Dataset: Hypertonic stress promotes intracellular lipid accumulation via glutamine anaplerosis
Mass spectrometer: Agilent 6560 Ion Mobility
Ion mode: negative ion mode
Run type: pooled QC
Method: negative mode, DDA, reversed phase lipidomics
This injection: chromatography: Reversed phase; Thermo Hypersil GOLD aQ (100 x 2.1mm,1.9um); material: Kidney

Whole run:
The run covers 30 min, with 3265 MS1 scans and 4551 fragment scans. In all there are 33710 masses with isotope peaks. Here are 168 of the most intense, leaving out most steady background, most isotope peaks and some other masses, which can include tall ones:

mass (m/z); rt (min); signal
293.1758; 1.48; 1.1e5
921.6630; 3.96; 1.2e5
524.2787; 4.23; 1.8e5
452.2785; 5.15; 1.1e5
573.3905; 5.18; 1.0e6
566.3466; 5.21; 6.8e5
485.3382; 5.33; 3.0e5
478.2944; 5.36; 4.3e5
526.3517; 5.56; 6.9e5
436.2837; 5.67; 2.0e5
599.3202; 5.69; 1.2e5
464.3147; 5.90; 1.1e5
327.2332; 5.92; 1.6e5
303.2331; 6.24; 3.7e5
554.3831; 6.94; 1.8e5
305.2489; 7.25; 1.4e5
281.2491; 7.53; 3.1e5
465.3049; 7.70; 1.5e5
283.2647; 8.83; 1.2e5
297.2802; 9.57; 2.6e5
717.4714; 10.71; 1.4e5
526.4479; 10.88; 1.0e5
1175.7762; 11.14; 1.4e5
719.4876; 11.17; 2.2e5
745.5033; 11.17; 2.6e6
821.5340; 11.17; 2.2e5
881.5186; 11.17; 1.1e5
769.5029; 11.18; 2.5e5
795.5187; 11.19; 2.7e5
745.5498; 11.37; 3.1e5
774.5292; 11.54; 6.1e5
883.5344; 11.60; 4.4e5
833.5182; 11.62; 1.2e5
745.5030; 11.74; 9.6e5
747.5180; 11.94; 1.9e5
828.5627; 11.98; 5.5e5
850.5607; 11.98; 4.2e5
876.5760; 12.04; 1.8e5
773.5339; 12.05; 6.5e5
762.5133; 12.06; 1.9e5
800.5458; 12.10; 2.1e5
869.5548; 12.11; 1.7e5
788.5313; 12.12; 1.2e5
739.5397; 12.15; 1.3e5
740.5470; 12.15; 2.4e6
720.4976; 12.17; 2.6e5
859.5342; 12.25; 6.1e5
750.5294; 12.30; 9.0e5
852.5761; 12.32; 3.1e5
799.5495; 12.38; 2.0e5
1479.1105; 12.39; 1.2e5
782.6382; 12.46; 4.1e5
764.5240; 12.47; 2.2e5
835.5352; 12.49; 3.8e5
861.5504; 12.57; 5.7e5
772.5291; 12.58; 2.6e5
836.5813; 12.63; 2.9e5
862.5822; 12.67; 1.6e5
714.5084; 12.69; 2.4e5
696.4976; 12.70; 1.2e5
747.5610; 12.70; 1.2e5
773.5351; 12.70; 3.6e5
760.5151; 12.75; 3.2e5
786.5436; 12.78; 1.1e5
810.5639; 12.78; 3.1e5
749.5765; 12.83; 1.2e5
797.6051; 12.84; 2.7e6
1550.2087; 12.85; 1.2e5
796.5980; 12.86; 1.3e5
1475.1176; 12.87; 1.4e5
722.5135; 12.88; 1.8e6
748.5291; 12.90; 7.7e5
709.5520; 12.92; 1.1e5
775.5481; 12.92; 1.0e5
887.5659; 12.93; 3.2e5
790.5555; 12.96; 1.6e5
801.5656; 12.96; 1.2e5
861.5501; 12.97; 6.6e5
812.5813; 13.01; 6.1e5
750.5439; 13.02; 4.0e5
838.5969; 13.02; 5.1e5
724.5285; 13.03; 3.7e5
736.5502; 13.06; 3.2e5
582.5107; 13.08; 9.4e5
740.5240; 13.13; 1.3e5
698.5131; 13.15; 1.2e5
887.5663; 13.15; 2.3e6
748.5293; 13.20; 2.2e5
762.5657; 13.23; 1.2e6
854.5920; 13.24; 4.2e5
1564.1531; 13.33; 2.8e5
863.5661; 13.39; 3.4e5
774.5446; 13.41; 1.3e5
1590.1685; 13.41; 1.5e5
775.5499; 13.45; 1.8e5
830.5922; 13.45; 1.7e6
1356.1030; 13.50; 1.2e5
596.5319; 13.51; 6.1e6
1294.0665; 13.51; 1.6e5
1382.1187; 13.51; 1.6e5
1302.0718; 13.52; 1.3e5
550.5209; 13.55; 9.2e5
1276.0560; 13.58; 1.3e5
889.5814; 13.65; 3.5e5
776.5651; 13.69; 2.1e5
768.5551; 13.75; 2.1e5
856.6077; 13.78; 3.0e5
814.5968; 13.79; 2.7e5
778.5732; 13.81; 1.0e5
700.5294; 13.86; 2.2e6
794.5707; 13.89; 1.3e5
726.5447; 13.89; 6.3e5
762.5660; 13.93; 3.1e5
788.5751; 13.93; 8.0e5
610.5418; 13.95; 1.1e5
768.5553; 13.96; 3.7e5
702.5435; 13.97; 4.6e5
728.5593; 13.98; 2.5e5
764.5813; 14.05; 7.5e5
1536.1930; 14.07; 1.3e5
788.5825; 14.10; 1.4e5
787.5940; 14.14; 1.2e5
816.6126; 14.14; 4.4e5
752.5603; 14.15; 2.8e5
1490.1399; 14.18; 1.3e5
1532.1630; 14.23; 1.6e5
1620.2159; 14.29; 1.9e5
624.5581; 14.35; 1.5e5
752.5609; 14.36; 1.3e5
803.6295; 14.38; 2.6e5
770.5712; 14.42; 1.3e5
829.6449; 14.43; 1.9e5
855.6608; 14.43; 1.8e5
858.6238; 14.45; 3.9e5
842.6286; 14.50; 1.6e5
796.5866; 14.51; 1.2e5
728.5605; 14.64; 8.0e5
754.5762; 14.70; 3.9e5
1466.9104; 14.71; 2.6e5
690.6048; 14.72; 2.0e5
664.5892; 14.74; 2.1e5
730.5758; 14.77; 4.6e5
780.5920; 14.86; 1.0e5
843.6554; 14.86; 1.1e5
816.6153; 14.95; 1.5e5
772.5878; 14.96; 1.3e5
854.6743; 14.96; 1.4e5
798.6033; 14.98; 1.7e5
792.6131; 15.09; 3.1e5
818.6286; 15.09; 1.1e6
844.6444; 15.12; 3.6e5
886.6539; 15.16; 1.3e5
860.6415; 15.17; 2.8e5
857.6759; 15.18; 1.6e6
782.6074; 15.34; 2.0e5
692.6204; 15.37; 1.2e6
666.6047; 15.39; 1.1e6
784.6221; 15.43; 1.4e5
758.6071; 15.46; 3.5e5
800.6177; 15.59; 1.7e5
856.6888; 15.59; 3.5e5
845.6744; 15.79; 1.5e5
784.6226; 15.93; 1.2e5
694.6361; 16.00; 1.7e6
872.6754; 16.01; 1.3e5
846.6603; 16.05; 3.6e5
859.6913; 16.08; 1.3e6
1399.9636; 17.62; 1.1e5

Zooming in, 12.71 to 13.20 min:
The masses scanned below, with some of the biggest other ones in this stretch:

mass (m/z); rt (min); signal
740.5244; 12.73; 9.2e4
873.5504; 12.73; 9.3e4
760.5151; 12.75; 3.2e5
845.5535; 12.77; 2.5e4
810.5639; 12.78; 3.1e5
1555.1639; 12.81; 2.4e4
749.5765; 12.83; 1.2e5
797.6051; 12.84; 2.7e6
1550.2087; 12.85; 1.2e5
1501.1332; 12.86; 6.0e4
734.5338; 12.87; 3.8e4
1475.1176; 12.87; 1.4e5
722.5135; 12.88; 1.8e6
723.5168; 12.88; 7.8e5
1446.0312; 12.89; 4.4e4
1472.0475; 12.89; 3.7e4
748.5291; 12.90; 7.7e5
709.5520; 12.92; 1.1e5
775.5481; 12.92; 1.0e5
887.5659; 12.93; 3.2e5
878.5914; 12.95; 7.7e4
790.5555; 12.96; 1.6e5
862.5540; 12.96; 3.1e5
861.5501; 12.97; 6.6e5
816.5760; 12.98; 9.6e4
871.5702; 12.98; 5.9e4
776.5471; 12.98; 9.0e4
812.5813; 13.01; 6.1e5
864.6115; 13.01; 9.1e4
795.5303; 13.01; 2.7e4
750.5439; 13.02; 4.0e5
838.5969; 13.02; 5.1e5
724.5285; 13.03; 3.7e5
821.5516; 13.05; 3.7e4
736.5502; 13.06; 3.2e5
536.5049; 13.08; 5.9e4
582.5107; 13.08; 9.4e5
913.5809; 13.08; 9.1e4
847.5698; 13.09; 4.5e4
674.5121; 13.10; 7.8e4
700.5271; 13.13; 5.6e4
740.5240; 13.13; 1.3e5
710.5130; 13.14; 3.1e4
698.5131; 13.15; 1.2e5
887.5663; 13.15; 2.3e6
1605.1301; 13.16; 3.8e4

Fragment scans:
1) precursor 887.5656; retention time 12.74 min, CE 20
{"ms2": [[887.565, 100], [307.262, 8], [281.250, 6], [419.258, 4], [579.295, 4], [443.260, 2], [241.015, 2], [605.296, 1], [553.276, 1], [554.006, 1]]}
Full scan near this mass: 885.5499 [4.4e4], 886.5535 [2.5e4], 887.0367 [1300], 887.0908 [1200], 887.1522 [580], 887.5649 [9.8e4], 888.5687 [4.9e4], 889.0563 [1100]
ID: Ion formula C47H84O13P-; adduct and structure open.

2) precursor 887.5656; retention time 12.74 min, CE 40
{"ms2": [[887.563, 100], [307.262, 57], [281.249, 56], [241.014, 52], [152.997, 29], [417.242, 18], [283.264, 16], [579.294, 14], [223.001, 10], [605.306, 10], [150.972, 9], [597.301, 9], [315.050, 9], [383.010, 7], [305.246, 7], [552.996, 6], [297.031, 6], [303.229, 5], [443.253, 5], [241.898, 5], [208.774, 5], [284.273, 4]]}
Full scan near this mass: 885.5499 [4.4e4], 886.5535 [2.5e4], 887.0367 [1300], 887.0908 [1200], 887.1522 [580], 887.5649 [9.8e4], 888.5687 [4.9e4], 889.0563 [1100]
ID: Ion formula C47H84O13P-; adduct and structure open.

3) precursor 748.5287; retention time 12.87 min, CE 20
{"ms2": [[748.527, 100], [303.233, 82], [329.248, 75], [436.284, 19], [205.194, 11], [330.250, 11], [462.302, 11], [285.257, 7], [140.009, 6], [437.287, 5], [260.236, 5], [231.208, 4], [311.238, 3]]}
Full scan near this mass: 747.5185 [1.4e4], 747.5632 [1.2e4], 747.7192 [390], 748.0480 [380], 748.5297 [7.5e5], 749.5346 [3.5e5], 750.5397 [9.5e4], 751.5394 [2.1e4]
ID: Ion C43H75NO7P-, likely [M-H]- of C43H76NO7P; structure open. Confidence 0.91. Likely class: Glycerophospholipids. This scan alone may not settle the call.
Assigned peaks: 285.257 C21H33- | 303.233 C20H31O2- | 311.238 C22H31O- | 329.248 C22H33O2- | 748.527 C43H75NO7P- precursor

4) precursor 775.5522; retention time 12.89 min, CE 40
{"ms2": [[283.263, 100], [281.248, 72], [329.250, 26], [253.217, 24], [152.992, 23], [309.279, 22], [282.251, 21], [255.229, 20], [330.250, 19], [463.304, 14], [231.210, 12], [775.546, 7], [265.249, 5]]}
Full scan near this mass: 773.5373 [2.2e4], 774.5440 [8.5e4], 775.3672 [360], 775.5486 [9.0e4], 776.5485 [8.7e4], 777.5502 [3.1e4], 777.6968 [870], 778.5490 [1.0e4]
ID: No confident formula. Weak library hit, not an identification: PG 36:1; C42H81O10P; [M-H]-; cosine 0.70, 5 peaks.

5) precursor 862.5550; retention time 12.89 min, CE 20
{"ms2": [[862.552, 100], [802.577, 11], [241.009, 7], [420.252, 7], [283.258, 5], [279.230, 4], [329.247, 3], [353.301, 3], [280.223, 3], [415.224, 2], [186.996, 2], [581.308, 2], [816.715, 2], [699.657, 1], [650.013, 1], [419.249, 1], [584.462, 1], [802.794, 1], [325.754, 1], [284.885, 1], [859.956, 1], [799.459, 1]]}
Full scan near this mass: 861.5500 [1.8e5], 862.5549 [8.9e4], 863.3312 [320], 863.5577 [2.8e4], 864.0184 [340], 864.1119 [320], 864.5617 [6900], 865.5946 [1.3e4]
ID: Ion formula C45H82O13P-; adduct and structure open. The selected precursor is its M+1 isotope peak.

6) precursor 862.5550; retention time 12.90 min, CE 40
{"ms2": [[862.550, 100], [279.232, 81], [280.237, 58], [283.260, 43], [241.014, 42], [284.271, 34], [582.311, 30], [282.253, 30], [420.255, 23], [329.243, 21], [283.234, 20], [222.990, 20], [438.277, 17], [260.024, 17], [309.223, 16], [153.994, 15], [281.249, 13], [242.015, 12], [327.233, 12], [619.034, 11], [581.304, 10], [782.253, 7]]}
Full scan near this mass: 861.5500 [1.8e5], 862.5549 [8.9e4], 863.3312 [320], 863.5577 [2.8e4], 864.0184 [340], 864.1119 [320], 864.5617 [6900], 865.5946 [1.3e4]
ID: Ion formula C45H82O13P-; adduct and structure open. The selected precursor is its M+1 isotope peak.

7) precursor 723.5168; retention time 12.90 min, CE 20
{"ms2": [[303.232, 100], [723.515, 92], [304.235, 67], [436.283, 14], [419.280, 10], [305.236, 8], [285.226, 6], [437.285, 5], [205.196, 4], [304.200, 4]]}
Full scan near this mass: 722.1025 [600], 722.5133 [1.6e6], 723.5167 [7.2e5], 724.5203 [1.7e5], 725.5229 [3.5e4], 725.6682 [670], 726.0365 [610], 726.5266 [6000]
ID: [M-H]- of PE O-36:5, C41H74NO7P. The selected precursor is its M+1 isotope peak. Confidence 0.91.

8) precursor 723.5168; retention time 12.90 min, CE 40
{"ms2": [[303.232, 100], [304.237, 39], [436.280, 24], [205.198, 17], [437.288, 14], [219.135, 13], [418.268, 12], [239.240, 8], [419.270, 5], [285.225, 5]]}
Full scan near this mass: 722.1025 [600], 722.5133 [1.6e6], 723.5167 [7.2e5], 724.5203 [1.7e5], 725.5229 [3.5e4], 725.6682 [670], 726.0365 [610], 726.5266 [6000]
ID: Ion formula C41H73NO7P-; adduct and structure open. The selected precursor is its M+1 isotope peak.

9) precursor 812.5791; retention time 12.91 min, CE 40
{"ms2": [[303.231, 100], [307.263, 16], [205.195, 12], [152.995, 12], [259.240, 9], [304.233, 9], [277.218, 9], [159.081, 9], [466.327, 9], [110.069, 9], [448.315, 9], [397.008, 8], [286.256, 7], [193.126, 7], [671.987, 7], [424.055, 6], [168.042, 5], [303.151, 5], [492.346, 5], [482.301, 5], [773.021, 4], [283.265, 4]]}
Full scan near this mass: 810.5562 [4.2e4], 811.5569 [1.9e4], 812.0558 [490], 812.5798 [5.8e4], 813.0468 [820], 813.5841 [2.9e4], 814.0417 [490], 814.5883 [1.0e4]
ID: Tentatively the lipid PC O-36:4 (C44H82NO7P, [M+HCOO]-). Confidence 0.57.
Assigned peaks: 152.995 C3H6O5P- | 159.081 C11H11O- | 168.042 C4H11NO4P- | 205.195 C15H25- | 303.231 C20H31O2- | 307.263 C20H35O2- | 492.346 C25H51NO6P-

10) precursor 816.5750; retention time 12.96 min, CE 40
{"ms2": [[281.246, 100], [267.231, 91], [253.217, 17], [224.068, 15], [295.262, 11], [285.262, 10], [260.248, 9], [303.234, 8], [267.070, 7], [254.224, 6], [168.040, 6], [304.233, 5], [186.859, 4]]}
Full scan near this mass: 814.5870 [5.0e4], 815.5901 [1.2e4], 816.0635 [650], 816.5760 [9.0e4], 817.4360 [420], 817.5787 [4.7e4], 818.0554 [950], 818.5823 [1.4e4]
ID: Ion formula C44H83NO10P-; adduct and structure open. Confidence 0.99. Likely class: Glycerophospholipids.
Assigned peaks: 224.068 C11H12O5-• | 253.217 C16H29O2- | 267.231 C17H31O2-

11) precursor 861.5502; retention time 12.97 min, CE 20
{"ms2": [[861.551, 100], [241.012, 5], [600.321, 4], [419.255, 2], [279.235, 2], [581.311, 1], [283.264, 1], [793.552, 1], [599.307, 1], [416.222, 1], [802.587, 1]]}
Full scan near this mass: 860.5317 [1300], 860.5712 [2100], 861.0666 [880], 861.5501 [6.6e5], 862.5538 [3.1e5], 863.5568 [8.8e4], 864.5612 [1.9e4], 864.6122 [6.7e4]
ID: Ion formula C45H82O13P-; adduct and structure open. This scan alone may not settle the call.

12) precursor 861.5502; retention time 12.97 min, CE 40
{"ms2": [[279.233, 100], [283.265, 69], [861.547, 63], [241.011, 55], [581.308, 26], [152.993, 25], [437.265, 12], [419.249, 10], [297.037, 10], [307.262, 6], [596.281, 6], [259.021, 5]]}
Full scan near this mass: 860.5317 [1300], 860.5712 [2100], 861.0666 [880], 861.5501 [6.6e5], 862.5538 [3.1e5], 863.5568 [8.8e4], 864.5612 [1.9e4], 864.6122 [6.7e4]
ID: Fragments are those of a phosphatidylinositol. Mass fits PI 18:0_18:2, C45H83O13P, as [M-H]-.
Assigned peaks: 241.011 C6H10O8P- | 259.021 C6H12O9P- | 279.233 C18H31O2- | 297.037 C9H14O9P- | 437.265 C21H42O7P- | 581.308 C27H50O11P- | 861.547 C45H82O13P- precursor

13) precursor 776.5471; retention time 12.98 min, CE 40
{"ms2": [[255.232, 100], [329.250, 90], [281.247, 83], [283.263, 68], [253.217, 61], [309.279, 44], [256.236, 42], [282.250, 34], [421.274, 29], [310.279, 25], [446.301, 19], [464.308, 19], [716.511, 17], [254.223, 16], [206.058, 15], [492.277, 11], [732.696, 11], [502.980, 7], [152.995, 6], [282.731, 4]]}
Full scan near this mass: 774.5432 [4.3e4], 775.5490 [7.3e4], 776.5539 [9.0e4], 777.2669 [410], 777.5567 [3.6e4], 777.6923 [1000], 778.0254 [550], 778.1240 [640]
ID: Tentatively the lipid PE 34:1 (C39H76NO8P, [M+CH3COO]-). Confidence 0.58.
Assigned peaks: 152.995 C3H6O5P- | 206.058 C7H13NO4P- | 253.217 C16H29O2- | 255.232 C16H31O2- | 281.247 C18H33O2- | 283.263 C18H35O2- | 309.279 C20H37O2- | 421.274 C28H37O3- | 446.301 C23H45NO5P-

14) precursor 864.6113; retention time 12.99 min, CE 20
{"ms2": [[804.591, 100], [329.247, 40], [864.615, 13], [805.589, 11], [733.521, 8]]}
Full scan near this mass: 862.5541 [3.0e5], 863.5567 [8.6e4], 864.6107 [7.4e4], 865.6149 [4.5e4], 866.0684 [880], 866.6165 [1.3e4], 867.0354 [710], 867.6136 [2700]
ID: Tentatively the lipid PE O-42:6 (C47H84NO7P, [M+CH3COO]-). Confidence 0.51.
Assigned peaks: 329.247 C22H33O2- | 804.591 C47H83NO7P- (loss of C2H4O2) | 864.615 C49H87NO9P- precursor

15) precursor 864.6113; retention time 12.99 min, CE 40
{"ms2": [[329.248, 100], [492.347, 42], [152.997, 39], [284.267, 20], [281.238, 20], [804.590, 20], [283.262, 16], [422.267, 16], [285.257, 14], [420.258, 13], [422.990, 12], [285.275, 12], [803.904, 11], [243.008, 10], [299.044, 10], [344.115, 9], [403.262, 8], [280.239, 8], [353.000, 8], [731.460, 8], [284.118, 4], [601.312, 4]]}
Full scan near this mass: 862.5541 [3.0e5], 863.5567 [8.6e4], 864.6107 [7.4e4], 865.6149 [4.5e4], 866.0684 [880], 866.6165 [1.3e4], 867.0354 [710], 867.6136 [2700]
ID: Tentatively the lipid PC O-40:6 (C48H86NO7P, [M+HCOO]-). Confidence 0.58.
Assigned peaks: 283.262 C18H35O2- | 285.257 C21H33- | 329.248 C22H33O2- | 422.267 C20H41NO6P- | 804.590 C47H83NO7P- (loss of C2H4O2)

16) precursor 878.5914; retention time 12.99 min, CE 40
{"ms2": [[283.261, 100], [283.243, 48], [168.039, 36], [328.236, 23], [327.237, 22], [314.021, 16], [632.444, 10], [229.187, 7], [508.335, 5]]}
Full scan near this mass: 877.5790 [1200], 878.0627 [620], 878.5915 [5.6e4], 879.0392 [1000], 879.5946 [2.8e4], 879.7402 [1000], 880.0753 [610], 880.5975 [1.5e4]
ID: Ion formula C49H85NO10P-; adduct and structure open. This scan alone may not settle the call. Much of the strong signal is not assigned to this ion.

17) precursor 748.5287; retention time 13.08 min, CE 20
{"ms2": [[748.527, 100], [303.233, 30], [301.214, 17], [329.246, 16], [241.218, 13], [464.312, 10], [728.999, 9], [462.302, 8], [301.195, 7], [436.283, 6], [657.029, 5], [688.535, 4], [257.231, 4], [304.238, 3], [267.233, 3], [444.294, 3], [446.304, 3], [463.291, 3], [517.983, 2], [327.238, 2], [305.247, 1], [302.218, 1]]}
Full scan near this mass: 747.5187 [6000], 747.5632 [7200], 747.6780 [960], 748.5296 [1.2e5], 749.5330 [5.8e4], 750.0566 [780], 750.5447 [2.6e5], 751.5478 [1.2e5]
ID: Ion formula C43H75NO7P-; adduct and structure open. This scan alone may not settle the call.

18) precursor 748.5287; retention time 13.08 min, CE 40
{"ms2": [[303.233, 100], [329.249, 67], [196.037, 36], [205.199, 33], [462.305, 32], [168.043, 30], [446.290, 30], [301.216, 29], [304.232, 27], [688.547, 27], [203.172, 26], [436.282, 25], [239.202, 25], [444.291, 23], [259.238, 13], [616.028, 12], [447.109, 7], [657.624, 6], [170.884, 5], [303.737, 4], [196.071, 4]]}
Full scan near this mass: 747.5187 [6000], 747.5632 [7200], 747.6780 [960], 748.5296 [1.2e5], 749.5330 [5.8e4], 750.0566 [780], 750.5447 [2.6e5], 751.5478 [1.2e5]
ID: Likely the lipid PE O-38:6 (C43H76NO7P, [M-H]-).

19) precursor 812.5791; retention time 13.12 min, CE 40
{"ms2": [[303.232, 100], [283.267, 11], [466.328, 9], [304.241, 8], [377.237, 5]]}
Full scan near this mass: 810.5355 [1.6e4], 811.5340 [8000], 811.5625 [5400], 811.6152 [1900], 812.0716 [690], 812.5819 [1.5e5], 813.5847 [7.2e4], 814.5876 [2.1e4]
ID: Tentatively the lipid PC O-36:4 (C44H82NO7P, [M+HCOO]-). Confidence 0.57.
Assigned peaks: 303.232 C20H31O2- | 466.328 C23H49NO6P-

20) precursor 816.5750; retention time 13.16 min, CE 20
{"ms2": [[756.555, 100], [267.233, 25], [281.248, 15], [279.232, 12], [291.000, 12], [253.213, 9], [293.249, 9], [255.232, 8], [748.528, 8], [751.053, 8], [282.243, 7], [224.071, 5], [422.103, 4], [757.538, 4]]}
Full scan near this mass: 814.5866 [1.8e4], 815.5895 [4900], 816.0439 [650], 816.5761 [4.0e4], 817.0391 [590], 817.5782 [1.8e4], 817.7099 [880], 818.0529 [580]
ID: [M+HCOO]- of PC 35:2, C43H82NO8P (rule-based lipid annotation). Sum composition; the individual chains are not resolved.
Assigned peaks: 224.071 C14H10NO2- | 255.232 C16H31O2- | 279.232 C18H31O2- | 281.248 C18H33O2- | 282.243 C17H32NO2- | 293.249 C19H33O2- | 748.528 C43H75NO7P- | 756.555 C42H79NO8P- (loss of C2H4O2) | 757.538 C42H78O9P- (loss of C2H5NO)

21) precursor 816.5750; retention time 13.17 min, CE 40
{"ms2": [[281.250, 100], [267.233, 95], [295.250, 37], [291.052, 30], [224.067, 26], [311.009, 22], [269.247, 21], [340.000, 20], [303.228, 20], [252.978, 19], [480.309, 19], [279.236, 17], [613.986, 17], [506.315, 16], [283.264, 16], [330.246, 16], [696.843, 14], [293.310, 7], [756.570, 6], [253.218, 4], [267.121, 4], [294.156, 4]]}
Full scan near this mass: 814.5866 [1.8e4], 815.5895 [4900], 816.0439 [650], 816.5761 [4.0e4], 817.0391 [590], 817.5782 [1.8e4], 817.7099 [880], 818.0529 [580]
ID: Ion formula C44H83NO10P-; adduct and structure open.

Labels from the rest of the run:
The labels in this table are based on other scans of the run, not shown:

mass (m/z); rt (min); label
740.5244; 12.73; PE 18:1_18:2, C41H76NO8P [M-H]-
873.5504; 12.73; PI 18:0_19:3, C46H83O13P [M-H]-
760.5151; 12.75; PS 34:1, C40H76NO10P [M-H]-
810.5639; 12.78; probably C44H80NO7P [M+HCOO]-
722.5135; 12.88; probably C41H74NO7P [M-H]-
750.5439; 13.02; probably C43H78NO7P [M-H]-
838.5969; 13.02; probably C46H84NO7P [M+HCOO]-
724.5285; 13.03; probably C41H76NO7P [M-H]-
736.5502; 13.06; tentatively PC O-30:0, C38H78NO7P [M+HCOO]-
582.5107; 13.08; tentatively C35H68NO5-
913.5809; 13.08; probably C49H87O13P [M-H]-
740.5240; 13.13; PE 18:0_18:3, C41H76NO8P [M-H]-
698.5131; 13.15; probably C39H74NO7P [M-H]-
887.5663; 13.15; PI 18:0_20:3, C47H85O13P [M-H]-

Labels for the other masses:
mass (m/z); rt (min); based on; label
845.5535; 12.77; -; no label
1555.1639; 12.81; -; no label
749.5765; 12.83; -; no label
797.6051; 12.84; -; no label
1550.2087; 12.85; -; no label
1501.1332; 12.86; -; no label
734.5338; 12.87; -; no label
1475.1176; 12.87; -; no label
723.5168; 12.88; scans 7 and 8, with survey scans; probably an isotope peak of 722.5135
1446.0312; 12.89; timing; probably [2M-H]- of the molecule that gives 722.5135 (C41H74NO7P)
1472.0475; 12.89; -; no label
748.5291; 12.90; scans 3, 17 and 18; likely PE O-38:6, C43H76NO7P [M-H]-
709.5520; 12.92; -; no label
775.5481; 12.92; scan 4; no label
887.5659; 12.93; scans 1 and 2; probably C47H84O13P-
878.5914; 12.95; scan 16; probably C49H85NO10P- (the spectrum may be mixed)
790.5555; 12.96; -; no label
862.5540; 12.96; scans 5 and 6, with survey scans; probably an isotope peak of 861.5501
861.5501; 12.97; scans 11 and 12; PI 18:0_18:2, C45H83O13P [M-H]-
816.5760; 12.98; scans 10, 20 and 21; PC 35:2, C43H82NO8P [M+HCOO]-
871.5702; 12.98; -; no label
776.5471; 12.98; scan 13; tentatively PE 34:1, C39H76NO8P [M+CH3COO]-
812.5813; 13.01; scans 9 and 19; tentatively PC O-36:4, C44H82NO7P [M+HCOO]-
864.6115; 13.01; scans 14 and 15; tentatively PE O-42:6, C47H84NO7P [M+CH3COO]-
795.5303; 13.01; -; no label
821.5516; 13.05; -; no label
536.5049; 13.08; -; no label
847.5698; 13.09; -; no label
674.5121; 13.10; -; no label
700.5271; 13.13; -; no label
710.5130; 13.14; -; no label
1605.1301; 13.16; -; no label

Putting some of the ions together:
- At 12.88 min, 2 masses probably come from one molecule, C41H74NO7P: 722.5135 [M-H]- and 1446.0312 [2M-H]-.